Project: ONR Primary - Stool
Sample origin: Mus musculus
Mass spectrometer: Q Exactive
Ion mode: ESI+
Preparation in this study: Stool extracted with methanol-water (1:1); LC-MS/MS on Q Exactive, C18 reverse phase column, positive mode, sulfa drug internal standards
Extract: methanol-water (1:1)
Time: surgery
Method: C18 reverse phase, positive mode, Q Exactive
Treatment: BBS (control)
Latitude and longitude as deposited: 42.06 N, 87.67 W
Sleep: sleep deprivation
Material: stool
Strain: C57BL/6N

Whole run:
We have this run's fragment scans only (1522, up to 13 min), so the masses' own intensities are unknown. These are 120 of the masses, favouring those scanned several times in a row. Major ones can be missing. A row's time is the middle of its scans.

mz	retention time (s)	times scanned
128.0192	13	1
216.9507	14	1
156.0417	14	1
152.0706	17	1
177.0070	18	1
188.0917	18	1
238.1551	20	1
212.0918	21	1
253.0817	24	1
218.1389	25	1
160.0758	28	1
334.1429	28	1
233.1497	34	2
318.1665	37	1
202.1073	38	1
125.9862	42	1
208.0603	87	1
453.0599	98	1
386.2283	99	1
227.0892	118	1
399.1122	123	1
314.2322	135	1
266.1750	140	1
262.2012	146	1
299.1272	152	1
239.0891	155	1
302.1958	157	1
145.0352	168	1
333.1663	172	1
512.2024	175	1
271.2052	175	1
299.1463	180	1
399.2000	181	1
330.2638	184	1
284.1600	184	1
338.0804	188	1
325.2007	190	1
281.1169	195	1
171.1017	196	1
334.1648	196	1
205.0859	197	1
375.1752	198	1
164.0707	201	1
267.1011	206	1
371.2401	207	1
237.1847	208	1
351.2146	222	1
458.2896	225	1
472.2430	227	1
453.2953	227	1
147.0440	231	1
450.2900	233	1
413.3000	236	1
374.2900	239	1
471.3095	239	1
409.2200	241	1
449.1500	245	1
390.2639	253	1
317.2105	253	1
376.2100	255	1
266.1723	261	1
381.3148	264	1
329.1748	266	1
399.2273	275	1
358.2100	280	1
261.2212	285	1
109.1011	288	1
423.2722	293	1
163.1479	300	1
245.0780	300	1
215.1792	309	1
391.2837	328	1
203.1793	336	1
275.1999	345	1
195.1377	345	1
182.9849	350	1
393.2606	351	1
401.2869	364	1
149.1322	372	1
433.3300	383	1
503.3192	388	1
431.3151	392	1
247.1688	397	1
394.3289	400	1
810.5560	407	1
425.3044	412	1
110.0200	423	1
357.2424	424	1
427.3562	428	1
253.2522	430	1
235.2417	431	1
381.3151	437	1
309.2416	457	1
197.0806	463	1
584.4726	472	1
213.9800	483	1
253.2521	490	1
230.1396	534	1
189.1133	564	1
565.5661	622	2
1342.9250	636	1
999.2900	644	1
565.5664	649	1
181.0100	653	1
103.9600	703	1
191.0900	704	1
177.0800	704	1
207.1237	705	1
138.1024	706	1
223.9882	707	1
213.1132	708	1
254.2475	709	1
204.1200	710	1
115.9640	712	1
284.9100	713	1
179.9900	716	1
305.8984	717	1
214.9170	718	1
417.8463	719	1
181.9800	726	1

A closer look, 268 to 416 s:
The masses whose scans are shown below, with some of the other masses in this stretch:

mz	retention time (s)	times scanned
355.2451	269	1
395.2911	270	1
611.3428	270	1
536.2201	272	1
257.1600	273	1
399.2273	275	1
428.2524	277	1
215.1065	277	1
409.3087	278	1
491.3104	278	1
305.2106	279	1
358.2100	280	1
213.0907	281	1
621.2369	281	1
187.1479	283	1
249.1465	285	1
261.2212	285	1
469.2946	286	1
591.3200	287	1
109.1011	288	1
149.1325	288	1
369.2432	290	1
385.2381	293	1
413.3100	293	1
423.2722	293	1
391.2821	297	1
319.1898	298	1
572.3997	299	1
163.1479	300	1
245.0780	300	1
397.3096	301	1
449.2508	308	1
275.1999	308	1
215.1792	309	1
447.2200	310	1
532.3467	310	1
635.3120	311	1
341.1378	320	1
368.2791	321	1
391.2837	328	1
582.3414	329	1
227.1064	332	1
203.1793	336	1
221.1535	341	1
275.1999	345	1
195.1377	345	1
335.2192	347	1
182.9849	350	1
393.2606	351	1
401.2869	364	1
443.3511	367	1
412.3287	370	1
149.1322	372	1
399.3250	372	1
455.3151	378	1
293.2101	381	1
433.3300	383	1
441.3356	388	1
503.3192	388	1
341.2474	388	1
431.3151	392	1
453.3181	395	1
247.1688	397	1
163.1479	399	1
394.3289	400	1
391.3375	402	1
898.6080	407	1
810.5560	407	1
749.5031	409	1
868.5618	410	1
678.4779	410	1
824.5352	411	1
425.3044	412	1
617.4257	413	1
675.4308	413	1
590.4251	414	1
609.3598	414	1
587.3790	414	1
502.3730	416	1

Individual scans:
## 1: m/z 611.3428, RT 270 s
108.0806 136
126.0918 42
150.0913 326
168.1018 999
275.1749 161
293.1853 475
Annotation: Best ion formula, uncertain: C33H47N4O7+. Class: Tetrapyrroles and derivatives.
Fragment ions:
- m/z 293.1853 C16H25N2O3+
- m/z 275.1749 C16H23N2O2+
- m/z 168.1018 C9H14NO2+
- m/z 150.0913 C9H12NO+
- m/z 126.0918 C7H12NO+
- m/z 108.0806 C7H10N+

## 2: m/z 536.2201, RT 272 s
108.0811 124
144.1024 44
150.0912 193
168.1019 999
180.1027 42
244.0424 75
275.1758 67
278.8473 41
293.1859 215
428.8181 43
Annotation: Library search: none. Candidate ion formulas, none certain: C29H34N3O5S+, score 0.11. By mass alone: 150.0912 C9H12NO+, 108.0811 C7H10N+.

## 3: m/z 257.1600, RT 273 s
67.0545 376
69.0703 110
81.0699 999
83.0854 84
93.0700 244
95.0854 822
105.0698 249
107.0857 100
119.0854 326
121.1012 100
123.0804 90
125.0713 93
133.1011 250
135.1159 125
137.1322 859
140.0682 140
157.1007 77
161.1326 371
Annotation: Best ion formula, uncertain: C11H21N4O3+. This spectrum alone may not be enough to confirm it.
Chance of each structure for C11H20N4O3 [M+H]+:
- N=C(N)NCCCCC(=O)N1CCCC1C(=O)O (in silico): 0.13
- none of these: 0.87
Fragment ions:
- m/z 140.0682 C5H8N4O+•
- m/z 125.0713 C6H9N2O+
- m/z 123.0804 C8H11O+
- m/z 121.1012 C9H13+
- m/z 119.0854 C9H11+
- m/z 107.0857 C8H11+
- m/z 105.0698 C8H9+
- m/z 95.0854 C7H11+
- m/z 93.0700 C7H9+
- m/z 83.0854 C6H11+
- m/z 81.0699 C6H9+
- m/z 69.0703 C5H9+
- m/z 67.0545 C5H7+

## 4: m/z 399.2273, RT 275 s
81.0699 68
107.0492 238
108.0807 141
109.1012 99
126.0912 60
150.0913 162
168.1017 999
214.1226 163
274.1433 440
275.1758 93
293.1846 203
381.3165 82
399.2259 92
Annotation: C23H31N2O4+; most likely C23H30N2O4 as [M+H]+. No structure assigned.
Fragment ions:
- m/z 399.2259 C23H31N2O4+ precursor
- m/z 293.1846 C16H25N2O3+
- m/z 275.1758 C16H23N2O2+
- m/z 274.1433 C16H20NO3+
- m/z 214.1226 C14H16NO+
- m/z 168.1017 C9H14NO2+
- m/z 150.0913 C9H12NO+
- m/z 126.0912 C7H12NO+
- m/z 109.1012 C8H13+
- m/z 108.0807 C7H10N+
- m/z 107.0492 C7H7O+
- m/z 81.0699 C6H9+

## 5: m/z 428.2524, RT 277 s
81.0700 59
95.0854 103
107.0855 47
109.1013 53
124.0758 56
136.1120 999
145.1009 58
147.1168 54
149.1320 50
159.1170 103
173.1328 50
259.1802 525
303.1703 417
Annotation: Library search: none. Formula: undetermined. By mass alone: 159.1170 C12H15+, 149.1320 C11H17+, 147.1168 C11H15+, 145.1009 C11H13+, 136.1120 C9H14N+, 124.0758 C7H10NO+, 109.1013 C8H13+, 95.0854 C7H11+, 81.0700 C6H9+.

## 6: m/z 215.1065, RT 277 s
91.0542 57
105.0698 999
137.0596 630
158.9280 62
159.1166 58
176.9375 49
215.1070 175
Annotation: [M+H]+ of C14H14O2; a weak lead is Dihydropinosylvin, Oc1cc(O)cc(CCc2ccccc2)c1 or something close to it. Class: Stilbenes.
Fragment ions:
- m/z 215.1070 C14H15O2+ precursor
- m/z 159.1166 C12H15+ loss of C2O2
- m/z 137.0596 C8H9O2+ loss of C6H6
- m/z 105.0698 C8H9+
- m/z 91.0542 C7H7+

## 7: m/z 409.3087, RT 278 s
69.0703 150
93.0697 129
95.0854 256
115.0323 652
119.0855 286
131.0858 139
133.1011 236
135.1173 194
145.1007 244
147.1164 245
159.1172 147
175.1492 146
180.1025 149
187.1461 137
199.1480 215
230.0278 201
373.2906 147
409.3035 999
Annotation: Ion formula C28H41O2+; adduct and structure open. This scan alone may not settle the call.
Fragment ions:
- m/z 199.1480 C15H19+
- m/z 159.1172 C12H15+
- m/z 147.1164 C11H15+
- m/z 145.1007 C11H13+
- m/z 135.1173 C10H15+
- m/z 133.1011 C10H13+
- m/z 131.0858 C10H11+
- m/z 119.0855 C9H11+
- m/z 95.0854 C7H11+
- m/z 93.0697 C7H9+
- m/z 69.0703 C5H9+

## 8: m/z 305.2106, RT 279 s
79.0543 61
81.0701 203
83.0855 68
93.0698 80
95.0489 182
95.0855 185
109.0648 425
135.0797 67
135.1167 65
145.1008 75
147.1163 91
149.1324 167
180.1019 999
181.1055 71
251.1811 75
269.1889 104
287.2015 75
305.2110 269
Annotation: C19H29O3+; most likely C19H28O3 as [M+H]+. No structure assigned.
Chance of each structure for C19H28O3 [M+H]+:
- CC12CCC(=O)C=C1CCC1C2CCC2(C)C1CCC2(O)O: 0.07
- CC1=CC(=O)CC2C1(C)CCC1CC(CC(=O)O)CCC12C: 0.05
- CC12CCC3C(CCC4=CC(=O)CCC43C)C1C(O)(O)CC2: 0.03
- none of these: 0.85
Fragment ions:
- m/z 305.2110 C19H29O3+ precursor
- m/z 287.2015 C19H27O2+ loss of H2O
- m/z 269.1889 C19H25O+ loss of 2 H2O
- m/z 149.1324 C11H17+
- m/z 147.1163 C11H15+
- m/z 145.1008 C11H13+
- m/z 135.1167 C10H15+
- m/z 135.0797 C9H11O+
- m/z 109.0648 C7H9O+
- m/z 95.0855 C7H11+
- m/z 95.0489 C6H7O+
- m/z 93.0698 C7H9+
- m/z 83.0855 C6H11+
- m/z 81.0701 C6H9+
- m/z 79.0543 C6H7+

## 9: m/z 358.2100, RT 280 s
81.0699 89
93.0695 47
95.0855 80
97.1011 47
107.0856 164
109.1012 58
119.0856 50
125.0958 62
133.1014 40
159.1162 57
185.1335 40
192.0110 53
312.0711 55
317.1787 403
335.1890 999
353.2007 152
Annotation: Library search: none. Formula: undetermined. By mass alone: 159.1162 C12H15+, 119.0856 C9H11+, 109.1012 C8H13+, 107.0856 C8H11+, 95.0855 C7H11+, 81.0699 C6H9+.

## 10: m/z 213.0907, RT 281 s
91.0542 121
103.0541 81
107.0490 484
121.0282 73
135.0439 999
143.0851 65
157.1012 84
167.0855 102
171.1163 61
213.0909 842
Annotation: Tentatively Pinosylvin, Oc1cc(O)cc(C=Cc2ccccc2)c1 (C14H12O2, [M+H]+). Class: Stilbenes.
Chance of each structure for C14H12O2 [M+H]+:
- Pinosylvin, Oc1cc(O)cc(C=Cc2ccccc2)c1: 0.61
- 2-phenyl-2,3-dihydro-1-benzofuran-4-ol, Oc1cccc2c1CC(c1ccccc1)O2: 0.04
- none of these: 0.35
Fragment ions:
- m/z 213.0909 C14H13O2+ precursor
- m/z 167.0855 C13H11+ loss of CH2O2
- m/z 157.1012 C12H13+ loss of C2O2
- m/z 143.0851 C11H11+ loss of C3H2O2
- m/z 135.0439 C8H7O2+ loss of C6H6
- m/z 121.0282 C7H5O2+ loss of C7H8
- m/z 107.0490 C7H7O+
- m/z 103.0541 C8H7+
- m/z 91.0542 C7H7+

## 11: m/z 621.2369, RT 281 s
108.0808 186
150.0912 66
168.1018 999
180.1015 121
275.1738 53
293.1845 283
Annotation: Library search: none. Formula: undetermined. By mass alone: 150.0912 C9H12NO+, 108.0808 C7H10N+.

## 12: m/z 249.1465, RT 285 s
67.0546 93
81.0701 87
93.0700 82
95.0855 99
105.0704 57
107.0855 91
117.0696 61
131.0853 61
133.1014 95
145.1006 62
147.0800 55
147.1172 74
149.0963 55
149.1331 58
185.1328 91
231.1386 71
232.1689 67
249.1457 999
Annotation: Best ion formula, uncertain: C13H22NaO3+. This ion alone may not settle the call.
Fragment ions:
- m/z 249.1457 C13H22NaO3+ precursor
- m/z 149.1331 C11H17+
- m/z 149.0963 C10H13O+
- m/z 147.1172 C11H15+
- m/z 147.0800 C10H11O+
- m/z 145.1006 C11H13+
- m/z 133.1014 C10H13+
- m/z 131.0853 C10H11+
- m/z 117.0696 C9H9+
- m/z 107.0855 C8H11+
- m/z 105.0704 C8H9+
- m/z 95.0855 C7H11+
- m/z 93.0700 C7H9+
- m/z 81.0701 C6H9+
- m/z 67.0546 C5H7+

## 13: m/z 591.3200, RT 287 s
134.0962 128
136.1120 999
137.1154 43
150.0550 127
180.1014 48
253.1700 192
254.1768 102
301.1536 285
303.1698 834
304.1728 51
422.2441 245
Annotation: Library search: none. Formula: undetermined. By mass alone: 136.1120 C9H14N+, 134.0962 C9H12N+.

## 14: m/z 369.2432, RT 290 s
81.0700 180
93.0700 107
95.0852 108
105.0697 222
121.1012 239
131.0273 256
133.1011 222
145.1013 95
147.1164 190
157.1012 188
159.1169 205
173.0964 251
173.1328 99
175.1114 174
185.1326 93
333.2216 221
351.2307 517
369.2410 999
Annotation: Best ion formula, uncertain: C24H33O3+.
Fragment ions:
- m/z 369.2410 C24H33O3+ precursor
- m/z 351.2307 C24H31O2+ loss of H2O
- m/z 333.2216 C24H29O+ loss of 2 H2O
- m/z 185.1326 C14H17+
- m/z 175.1114 C12H15O+
- m/z 173.1328 C13H17+
- m/z 173.0964 C12H13O+
- m/z 159.1169 C12H15+
- m/z 157.1012 C12H13+
- m/z 147.1164 C11H15+
- m/z 145.1013 C11H13+
- m/z 133.1011 C10H13+
- m/z 121.1012 C9H13+
- m/z 105.0697 C8H9+
- m/z 95.0852 C7H11+
- m/z 93.0700 C7H9+
- m/z 81.0700 C6H9+

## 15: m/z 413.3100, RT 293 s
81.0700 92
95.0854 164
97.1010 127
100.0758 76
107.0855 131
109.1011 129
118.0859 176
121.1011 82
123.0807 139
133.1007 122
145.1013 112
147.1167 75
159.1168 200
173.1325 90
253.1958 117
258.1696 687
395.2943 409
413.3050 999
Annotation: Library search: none. Formula: undetermined. By mass alone: 173.1325 C13H17+, 159.1168 C12H15+, 147.1167 C11H15+, 145.1013 C11H13+, 133.1007 C10H13+, 123.0807 C8H11O+, 121.1011 C9H13+, 118.0859 C5H12NO2+, 109.1011 C8H13+, 107.0855 C8H11+, 100.0758 C5H10NO+, 97.1010 C7H13+, 95.0854 C7H11+, 81.0700 C6H9+.

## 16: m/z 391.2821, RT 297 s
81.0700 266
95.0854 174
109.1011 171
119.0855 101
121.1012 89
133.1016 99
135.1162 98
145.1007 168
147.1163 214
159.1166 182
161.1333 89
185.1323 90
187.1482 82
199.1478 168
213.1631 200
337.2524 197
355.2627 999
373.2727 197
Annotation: C24H39O4+; most likely C24H38O4 as [M+H]+. No structure assigned. Class: Steroids and steroid derivatives.
Chance of each structure for C24H38O4 [M+H]+:
- 3alpha,12beta-Dihydroxy-5beta-chol-9(11)-en-24-oic Acid, CC(CCC(=O)O)C1CCC2C3CCC4CC(O)CCC4(C)C3=CC(O)C12C: 0.15
- 3beta-Hydroxy-11-oxo-5beta-cholan-24-oic Acid, CC(CCC(=O)O)C1CCC2C3CCC4CC(O)CCC4(C)C3C(=O)CC12C: 0.08
- 3alpha,7beta-Dihydroxy-5beta-chol-22-en-24-oic Acid, CC(C=CC(=O)O)C1CCC2C3C(O)CC4CC(O)CCC4(C)C3CCC12C: 0.06
- 7beta-Hydroxy-12-oxo-5beta-cholan-24-oic Acid, CC(CCC(=O)O)C1CCC2C3C(O)CC4CCCCC4(C)C3CC(=O)C12C: 0.05
- 3beta,6beta-Dihydroxychol-4-en-24-oic Acid, CC(CCC(=O)O)C1CCC2C3CC(O)C4=CC(O)CCC4(C)C3CCC12C: 0.04
- none of these: 0.62
Fragment ions:
- m/z 373.2727 C24H37O3+ loss of H2O
- m/z 355.2627 C24H35O2+ loss of 2 H2O
- m/z 337.2524 C24H33O+ loss of 3 H2O
- m/z 213.1631 C16H21+
- m/z 199.1478 C15H19+
- m/z 187.1482 C14H19+
- m/z 185.1323 C14H17+
- m/z 161.1333 C12H17+
- m/z 159.1166 C12H15+
- m/z 147.1163 C11H15+
- m/z 145.1007 C11H13+
- m/z 135.1162 C10H15+
- m/z 133.1016 C10H13+
- m/z 121.1012 C9H13+
- m/z 119.0855 C9H11+
- m/z 109.1011 C8H13+
- m/z 95.0854 C7H11+
- m/z 81.0700 C6H9+

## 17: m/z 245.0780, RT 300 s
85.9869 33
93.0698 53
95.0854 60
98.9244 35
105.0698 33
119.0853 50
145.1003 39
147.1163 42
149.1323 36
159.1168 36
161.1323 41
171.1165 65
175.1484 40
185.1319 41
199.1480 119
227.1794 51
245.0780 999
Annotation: Best ion formula, uncertain: C12H14NaO4+. This scan alone may not settle the call.

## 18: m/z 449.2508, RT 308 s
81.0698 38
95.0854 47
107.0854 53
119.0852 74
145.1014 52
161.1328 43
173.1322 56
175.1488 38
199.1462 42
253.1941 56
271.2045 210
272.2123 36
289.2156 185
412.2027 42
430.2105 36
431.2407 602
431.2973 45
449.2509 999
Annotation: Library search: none. Candidate ion formulas, none certain: C25H37O7+, score 0.51; C23H38NaO7+, score 0.40. Top candidate: [M+H]+ of C25H36O7. Assuming C25H37O7+: peaks explained: 431.2407 C25H35O6+, 289.2156 C19H29O2+, 271.2045 C19H27O+, 253.1941 C19H25+, 175.1488 C13H19+, 173.1322 C13H17+, 161.1328 C12H17+, 145.1014 C11H13+, 119.0852 C9H11+, 107.0854 C8H11+, 95.0854 C7H11+, 81.0698 C6H9+. Mass differences fit H2O to 431.2407.

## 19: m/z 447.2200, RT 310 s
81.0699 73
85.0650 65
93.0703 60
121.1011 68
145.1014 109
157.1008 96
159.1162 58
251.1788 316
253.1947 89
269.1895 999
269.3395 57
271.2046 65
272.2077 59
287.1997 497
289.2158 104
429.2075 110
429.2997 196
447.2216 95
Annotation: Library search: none. Candidate ion formulas, none certain: C21H35O10+, score 0.57; C25H35O5S+, score 0.32. Assuming C21H35O10+: peaks explained: 289.2158 C19H29O2+, 287.1997 C19H27O2+, 271.2046 C19H27O+, 269.1895 C19H25O+, 253.1947 C19H25+, 251.1788 C19H23+, 159.1162 C12H15+, 157.1008 C12H13+, 145.1014 C11H13+, 121.1011 C9H13+, 93.0703 C7H9+, 85.0650 C5H9O+, 81.0699 C6H9+.

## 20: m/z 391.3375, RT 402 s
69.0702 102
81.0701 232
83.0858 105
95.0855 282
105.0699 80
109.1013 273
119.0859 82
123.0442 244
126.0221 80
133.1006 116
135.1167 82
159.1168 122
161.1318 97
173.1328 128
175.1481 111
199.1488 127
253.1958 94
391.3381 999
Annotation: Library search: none. Formula: undetermined. By mass alone: 173.1328 C13H17+, 161.1318 C12H17+, 159.1168 C12H15+, 135.1167 C10H15+, 133.1006 C10H13+, 123.0442 C7H7O2+, 119.0859 C9H11+, 109.1013 C8H13+, 105.0699 C8H9+, 95.0855 C7H11+, 83.0858 C6H11+, 81.0701 C6H9+, 69.0702 C5H9+.

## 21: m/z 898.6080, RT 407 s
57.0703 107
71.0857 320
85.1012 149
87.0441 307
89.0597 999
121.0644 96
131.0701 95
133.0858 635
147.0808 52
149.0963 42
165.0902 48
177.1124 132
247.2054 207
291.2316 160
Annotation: [M+NH4]+ of C45H84O16; a weak lead is CCCCCCCCCc1ccc(OCCOCCOCCOCCOCCOCCOCCOCCOCCOCCOCCOCCOCCOCCOCCO)cc1 or something close to it. Class: Phenol ethers.
Chance of each structure for C45H84O16 [M+NH4]+:
- CCCCCCCCCc1ccc(OCCOCCOCCOCCOCCOCCOCCOCCOCCOCCOCCOCCOCCOCCOCCO)cc1: 0.38
- CCCCCCCCCc1ccccc1OCCOCCOCCOCCOCCOCCOCCOCCOCCOCCOCCOCCOCCOCCOCCO: 0.06
- CCC(C)CCC(CC)c1ccc(OCCOCCOCCOCCOCCOCCOCCOCCOCCOCCOCCOCCOCCOCCOCCO)cc1: 0.04
- CCCCCCC(C)(C)c1ccc(OCCOCCOCCOCCOCCOCCOCCOCCOCCOCCOCCOCCOCCOCCOCCO)cc1: 0.04
- CCCCCC(C)(CC)c1ccc(OCCOCCOCCOCCOCCOCCOCCOCCOCCOCCOCCOCCOCCOCCOCCO)cc1: 0.03
- none of these: 0.45
Fragment ions:
- m/z 291.2316 C19H31O2+
- m/z 247.2054 C17H27O+
- m/z 177.1124 C8H17O4+
- m/z 165.0902 C10H13O2+
- m/z 149.0963 C10H13O+
- m/z 147.0808 C10H11O+
- m/z 133.0858 C6H13O3+
- m/z 131.0701 C6H11O3+
- m/z 121.0644 C8H9O+
- m/z 89.0597 C4H9O2+
- m/z 87.0441 C4H7O2+
- m/z 85.1012 C6H13+
- m/z 71.0857 C5H11+
- m/z 57.0703 C4H9+

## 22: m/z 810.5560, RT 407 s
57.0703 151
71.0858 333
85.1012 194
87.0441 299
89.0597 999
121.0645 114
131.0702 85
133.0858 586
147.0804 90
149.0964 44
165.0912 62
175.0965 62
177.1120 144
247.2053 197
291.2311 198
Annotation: [M+NH4]+ of C41H76O14; a weak lead is CCCCCCCCCc1ccc(OCCOCCOCCOCCOCCOCCOCCOCCOCCOCCOCCOCCOCCO)cc1 or something close to it.
Chance of each structure for C41H76O14 [M+NH4]+:
- CCCCCCCCCc1ccc(OCCOCCOCCOCCOCCOCCOCCOCCOCCOCCOCCOCCOCCO)cc1: 0.23
- CCCCCCC(C)(C)c1ccc(OCCOCCOCCOCCOCCOCCOCCOCCOCCOCCOCCOCCOCCO)cc1: 0.05
- CCC(C)CCC(CC)c1ccc(OCCOCCOCCOCCOCCOCCOCCOCCOCCOCCOCCOCCOCCO)cc1: 0.05
- CCCCCC(C)(CC)c1ccc(OCCOCCOCCOCCOCCOCCOCCOCCOCCOCCOCCOCCOCCO)cc1: 0.03
- none of these: 0.64
Fragment ions:
- m/z 291.2311 C19H31O2+
- m/z 247.2053 C17H27O+
- m/z 177.1120 C8H17O4+
- m/z 175.0965 C8H15O4+
- m/z 165.0912 C10H13O2+
- m/z 149.0964 C10H13O+
- m/z 147.0804 C10H11O+
- m/z 133.0858 C6H13O3+
- m/z 131.0702 C6H11O3+
- m/z 121.0645 C8H9O+
- m/z 89.0597 C4H9O2+
- m/z 87.0441 C4H7O2+
- m/z 85.1012 C6H13+
- m/z 71.0858 C5H11+
- m/z 57.0703 C4H9+

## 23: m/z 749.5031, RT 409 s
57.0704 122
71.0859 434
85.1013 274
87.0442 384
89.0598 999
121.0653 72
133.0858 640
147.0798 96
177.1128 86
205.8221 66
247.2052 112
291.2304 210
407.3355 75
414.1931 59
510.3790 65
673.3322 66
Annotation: Tentatively CCCCCCCCCc1ccc(OCCOCCOCCOCCOCCOCCOCCOCCOCCOCCOCCOCCO)cc1 (C39H72O13, [M+H]+).
Chance of each structure for C39H72O13 [M+H]+:
- CCCCCCCCCc1ccc(OCCOCCOCCOCCOCCOCCOCCOCCOCCOCCOCCOCCO)cc1: 0.64
- none of these: 0.36
Fragment ions:
- m/z 407.3355 C22H47O6+
- m/z 291.2304 C19H31O2+
- m/z 247.2052 C17H27O+
- m/z 177.1128 C8H17O4+
- m/z 147.0798 C10H11O+
- m/z 133.0858 C6H13O3+
- m/z 121.0653 C8H9O+
- m/z 89.0598 C4H9O2+
- m/z 87.0442 C4H7O2+
- m/z 85.1013 C6H13+
- m/z 71.0859 C5H11+
- m/z 57.0704 C4H9+

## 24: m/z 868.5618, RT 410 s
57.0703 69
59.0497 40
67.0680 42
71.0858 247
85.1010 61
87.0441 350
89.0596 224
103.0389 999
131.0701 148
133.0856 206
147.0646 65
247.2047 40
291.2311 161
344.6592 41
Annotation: Tentatively CCCCCCCCCc1ccc(OCCOCCOCCOCCOCCOCCOCCOCCOCCOCCOCCOCCOCCOCC(=O)O)cc1 (C43H78O16, [M+NH4]+). Class: Phenol ethers.
Chance of each structure for C43H78O16 [M+NH4]+:
- CCCCCCCCCc1ccc(OCCOCCOCCOCCOCCOCCOCCOCCOCCOCCOCCOCCOCCOCC(=O)O)cc1: 0.63
- CCC(C)CCC(CC)c1ccc(OCCOCCOCCOCCOCCOCCOCCOCCOCCOCCOCCOCCOCCOCC(=O)O)cc1: 0.07
- none of these: 0.30
Fragment ions:
- m/z 291.2311 C19H31O2+
- m/z 247.2047 C17H27O+
- m/z 147.0646 C6H11O4+
- m/z 133.0856 C6H13O3+
- m/z 131.0701 C6H11O3+
- m/z 103.0389 C4H7O3+
- m/z 89.0596 C4H9O2+
- m/z 87.0441 C4H7O2+
- m/z 85.1010 C6H13+
- m/z 71.0858 C5H11+
- m/z 59.0497 C3H7O+
- m/z 57.0703 C4H9+

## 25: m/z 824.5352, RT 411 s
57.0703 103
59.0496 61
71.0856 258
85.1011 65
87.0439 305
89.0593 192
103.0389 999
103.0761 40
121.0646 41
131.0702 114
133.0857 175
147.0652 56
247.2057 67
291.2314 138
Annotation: Tentatively CCCCCCCCCc1ccc(OCCOCCOCCOCCOCCOCCOCCOCCOCCOCCOCCOCCOCC(=O)O)cc1 (C41H74O15, [M+NH4]+). Class: Phenol ethers.
Chance of each structure for C41H74O15 [M+NH4]+:
- CCCCCCCCCc1ccc(OCCOCCOCCOCCOCCOCCOCCOCCOCCOCCOCCOCCOCC(=O)O)cc1: 0.64
- CCC(C)CCC(CC)c1ccc(OCCOCCOCCOCCOCCOCCOCCOCCOCCOCCOCCOCCOCC(=O)O)cc1: 0.06
- CCCCCCCCc1ccc(OCCOCCOCCOCCOCCOCCOCCOCCOCCOCCOCCOCCOCC(=O)OC)cc1: 0.03
- none of these: 0.27
Fragment ions:
- m/z 291.2314 C19H31O2+
- m/z 247.2057 C17H27O+
- m/z 147.0652 C6H11O4+
- m/z 133.0857 C6H13O3+
- m/z 131.0702 C6H11O3+
- m/z 121.0646 C8H9O+
- m/z 103.0761 C5H11O2+
- m/z 103.0389 C4H7O3+
- m/z 89.0593 C4H9O2+
- m/z 87.0439 C4H7O2+
- m/z 85.1011 C6H13+
- m/z 71.0856 C5H11+
- m/z 59.0496 C3H7O+
- m/z 57.0703 C4H9+

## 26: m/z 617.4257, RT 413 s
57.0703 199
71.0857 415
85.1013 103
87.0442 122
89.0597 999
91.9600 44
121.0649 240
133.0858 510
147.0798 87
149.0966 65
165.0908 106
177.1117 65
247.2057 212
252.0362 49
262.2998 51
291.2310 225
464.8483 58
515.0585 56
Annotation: Likely Nonoxynol-9, CCCCCCCCCc1ccc(OCCOCCOCCOCCOCCOCCOCCOCCOCCO)cc1 (C33H60O10, [M+H]+). Class: Phenol ethers.
Chance of each structure for C33H60O10 [M+H]+:
- Nonoxynol-9, CCCCCCCCCc1ccc(OCCOCCOCCOCCOCCOCCOCCOCCOCCO)cc1: 0.75
- CCC(C)CC(C)(CC)c1ccc(OCCOCCOCCOCCOCCOCCOCCOCCOCCO)cc1: 0.04
- none of these: 0.21
Fragment ions:
- m/z 291.2310 C19H31O2+
- m/z 247.2057 C17H27O+
- m/z 177.1117 C8H17O4+
- m/z 165.0908 C10H13O2+
- m/z 149.0966 C10H13O+
- m/z 147.0798 C10H11O+
- m/z 133.0858 C6H13O3+
- m/z 121.0649 C8H9O+
- m/z 89.0597 C4H9O2+
- m/z 87.0442 C4H7O2+
- m/z 85.1013 C6H13+
- m/z 71.0857 C5H11+
- m/z 57.0703 C4H9+

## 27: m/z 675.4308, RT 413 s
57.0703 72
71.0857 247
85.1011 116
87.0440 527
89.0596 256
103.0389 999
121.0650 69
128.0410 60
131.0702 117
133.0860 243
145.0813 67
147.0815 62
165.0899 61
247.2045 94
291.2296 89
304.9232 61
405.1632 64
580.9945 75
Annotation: Tentatively CCCCCCCCCc1ccc(OCCOCCOCCOCCOCCOCCOCCOCCOCCOCC(=O)O)cc1 (C35H62O12, [M+H]+). Class: Phenol ethers.
Chance of each structure for C35H62O12 [M+H]+:
- CCCCCCCCCc1ccc(OCCOCCOCCOCCOCCOCCOCCOCCOCCOCC(=O)O)cc1: 0.59
- CCC(C)CCC(CC)c1ccc(OCCOCCOCCOCCOCCOCCOCCOCCOCCOCC(=O)O)cc1: 0.04
- none of these: 0.37
Fragment ions:
- m/z 247.2045 C17H27O+
- m/z 165.0899 C10H13O2+
- m/z 133.0860 C6H13O3+
- m/z 131.0702 C6H11O3+
- m/z 121.0650 C8H9O+
- m/z 103.0389 C4H7O3+
- m/z 89.0596 C4H9O2+
- m/z 87.0440 C4H7O2+
- m/z 85.1011 C6H13+
- m/z 71.0857 C5H11+
- m/z 57.0703 C4H9+

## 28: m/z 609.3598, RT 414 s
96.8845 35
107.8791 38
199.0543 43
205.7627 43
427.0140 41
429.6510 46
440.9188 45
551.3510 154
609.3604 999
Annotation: Ion formula C31H54NaO10+; adduct and structure open. This ion alone may not settle the call.

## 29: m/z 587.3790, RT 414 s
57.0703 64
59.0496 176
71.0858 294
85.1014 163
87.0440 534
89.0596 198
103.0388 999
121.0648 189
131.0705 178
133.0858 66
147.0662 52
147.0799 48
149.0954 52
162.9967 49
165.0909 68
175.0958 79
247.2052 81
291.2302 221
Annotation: Likely CCCCCCCCCc1ccc(OCCOCCOCCOCCOCCOCCOCCOCC(=O)O)cc1 (C31H54O10, [M+H]+). Class: Phenol ethers.
Chance of each structure for C31H54O10 [M+H]+:
- CCCCCCCCCc1ccc(OCCOCCOCCOCCOCCOCCOCCOCC(=O)O)cc1: 0.74
- none of these: 0.26
Fragment ions:
- m/z 247.2052 C17H27O+
- m/z 175.0958 C8H15O4+
- m/z 165.0909 C10H13O2+
- m/z 149.0954 C10H13O+
- m/z 147.0799 C10H11O+
- m/z 133.0858 C6H13O3+
- m/z 131.0705 C6H11O3+
- m/z 121.0648 C8H9O+
- m/z 103.0388 C4H7O3+
- m/z 89.0596 C4H9O2+
- m/z 87.0440 C4H7O2+
- m/z 85.1014 C6H13+
- m/z 71.0858 C5H11+
- m/z 59.0496 C3H7O+
- m/z 57.0703 C4H9+

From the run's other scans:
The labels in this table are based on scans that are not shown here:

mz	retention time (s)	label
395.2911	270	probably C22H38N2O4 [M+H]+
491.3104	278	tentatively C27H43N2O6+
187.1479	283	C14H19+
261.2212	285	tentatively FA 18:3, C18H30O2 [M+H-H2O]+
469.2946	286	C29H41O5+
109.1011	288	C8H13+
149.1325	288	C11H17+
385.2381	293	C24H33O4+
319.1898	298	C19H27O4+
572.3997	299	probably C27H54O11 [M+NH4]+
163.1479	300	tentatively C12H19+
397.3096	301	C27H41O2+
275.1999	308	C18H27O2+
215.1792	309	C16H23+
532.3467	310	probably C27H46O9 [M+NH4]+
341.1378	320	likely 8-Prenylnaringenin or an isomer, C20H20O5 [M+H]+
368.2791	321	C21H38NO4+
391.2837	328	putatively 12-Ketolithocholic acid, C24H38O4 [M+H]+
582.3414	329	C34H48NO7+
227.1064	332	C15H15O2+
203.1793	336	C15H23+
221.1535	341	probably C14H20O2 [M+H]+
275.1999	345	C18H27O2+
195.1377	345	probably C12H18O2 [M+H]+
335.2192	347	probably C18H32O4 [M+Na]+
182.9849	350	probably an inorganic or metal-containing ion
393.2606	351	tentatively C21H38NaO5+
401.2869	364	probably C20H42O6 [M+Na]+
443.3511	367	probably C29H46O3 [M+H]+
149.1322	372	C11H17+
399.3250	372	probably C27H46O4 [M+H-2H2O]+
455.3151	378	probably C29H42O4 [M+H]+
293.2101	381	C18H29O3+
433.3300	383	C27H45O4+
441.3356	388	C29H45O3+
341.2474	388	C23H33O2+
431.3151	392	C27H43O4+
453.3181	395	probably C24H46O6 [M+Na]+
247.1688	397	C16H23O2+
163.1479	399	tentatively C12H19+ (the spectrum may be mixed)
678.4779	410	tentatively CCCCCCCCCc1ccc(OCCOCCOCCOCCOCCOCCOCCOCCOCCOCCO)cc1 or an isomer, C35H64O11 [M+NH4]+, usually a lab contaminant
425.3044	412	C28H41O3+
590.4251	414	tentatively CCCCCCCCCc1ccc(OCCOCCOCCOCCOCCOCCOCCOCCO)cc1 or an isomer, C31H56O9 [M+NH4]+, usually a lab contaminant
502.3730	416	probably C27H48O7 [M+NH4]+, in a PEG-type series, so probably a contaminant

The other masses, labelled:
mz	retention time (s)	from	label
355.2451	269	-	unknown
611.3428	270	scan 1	tentatively C33H47N4O7+
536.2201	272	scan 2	unknown
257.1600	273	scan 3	tentatively C11H21N4O3+
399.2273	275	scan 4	probably C23H30N2O4 [M+H]+
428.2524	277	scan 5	unknown
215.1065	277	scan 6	tentatively Dihydropinosylvin or an isomer, C14H14O2 [M+H]+
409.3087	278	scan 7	probably C28H41O2+
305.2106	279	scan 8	probably C19H28O3 [M+H]+
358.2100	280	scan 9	unknown
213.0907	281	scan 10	tentatively Pinosylvin, C14H12O2 [M+H]+
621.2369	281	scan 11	unknown
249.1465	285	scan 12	tentatively C13H22NaO3+
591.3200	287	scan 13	unknown
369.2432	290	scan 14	tentatively C24H33O3+
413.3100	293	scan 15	unknown
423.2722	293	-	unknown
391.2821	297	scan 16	probably C24H38O4 [M+H]+
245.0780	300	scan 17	tentatively C12H14NaO4+
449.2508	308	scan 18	unknown
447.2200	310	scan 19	unknown
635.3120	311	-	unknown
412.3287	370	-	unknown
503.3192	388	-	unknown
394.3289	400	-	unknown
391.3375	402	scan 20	unknown
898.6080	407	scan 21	tentatively CCCCCCCCCc1ccc(OCCOCCOCCOCCOCCOCCOCCOCCOCCOCCOCCOCCOCCOCCOCCO)cc1 or an isomer, C45H84O16 [M+NH4]+, usually a lab contaminant
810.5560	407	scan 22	tentatively CCCCCCCCCc1ccc(OCCOCCOCCOCCOCCOCCOCCOCCOCCOCCOCCOCCOCCO)cc1 or an isomer, C41H76O14 [M+NH4]+, usually a lab contaminant
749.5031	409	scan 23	tentatively CCCCCCCCCc1ccc(OCCOCCOCCOCCOCCOCCOCCOCCOCCOCCOCCOCCO)cc1, C39H72O13 [M+H]+, usually a lab contaminant
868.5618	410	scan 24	tentatively CCCCCCCCCc1ccc(OCCOCCOCCOCCOCCOCCOCCOCCOCCOCCOCCOCCOCCOCC(=O)O)cc1, C43H78O16 [M+NH4]+, usually a lab contaminant
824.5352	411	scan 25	tentatively CCCCCCCCCc1ccc(OCCOCCOCCOCCOCCOCCOCCOCCOCCOCCOCCOCCOCC(=O)O)cc1, C41H74O15 [M+NH4]+, usually a lab contaminant
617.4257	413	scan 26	likely Nonoxynol-9, C33H60O10 [M+H]+, usually a lab contaminant
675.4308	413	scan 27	tentatively CCCCCCCCCc1ccc(OCCOCCOCCOCCOCCOCCOCCOCCOCCOCC(=O)O)cc1, C35H62O12 [M+H]+, usually a lab contaminant
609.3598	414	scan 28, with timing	probably [M+Na]+ of the molecule that gives 587.3790 (C31H54O10), usually a lab contaminant
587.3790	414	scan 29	likely CCCCCCCCCc1ccc(OCCOCCOCCOCCOCCOCCOCCOCC(=O)O)cc1, C31H54O10 [M+H]+, usually a lab contaminant

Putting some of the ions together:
- At 414 s, 2 masses probably come from one molecule, likely CCCCCCCCCc1ccc(OCCOCCOCCOCCOCCOCCOCCOCC(=O)O)cc1 (C31H54O10), usually a lab contaminant: 587.3790 [M+H]+ and 609.3598 [M+Na]+.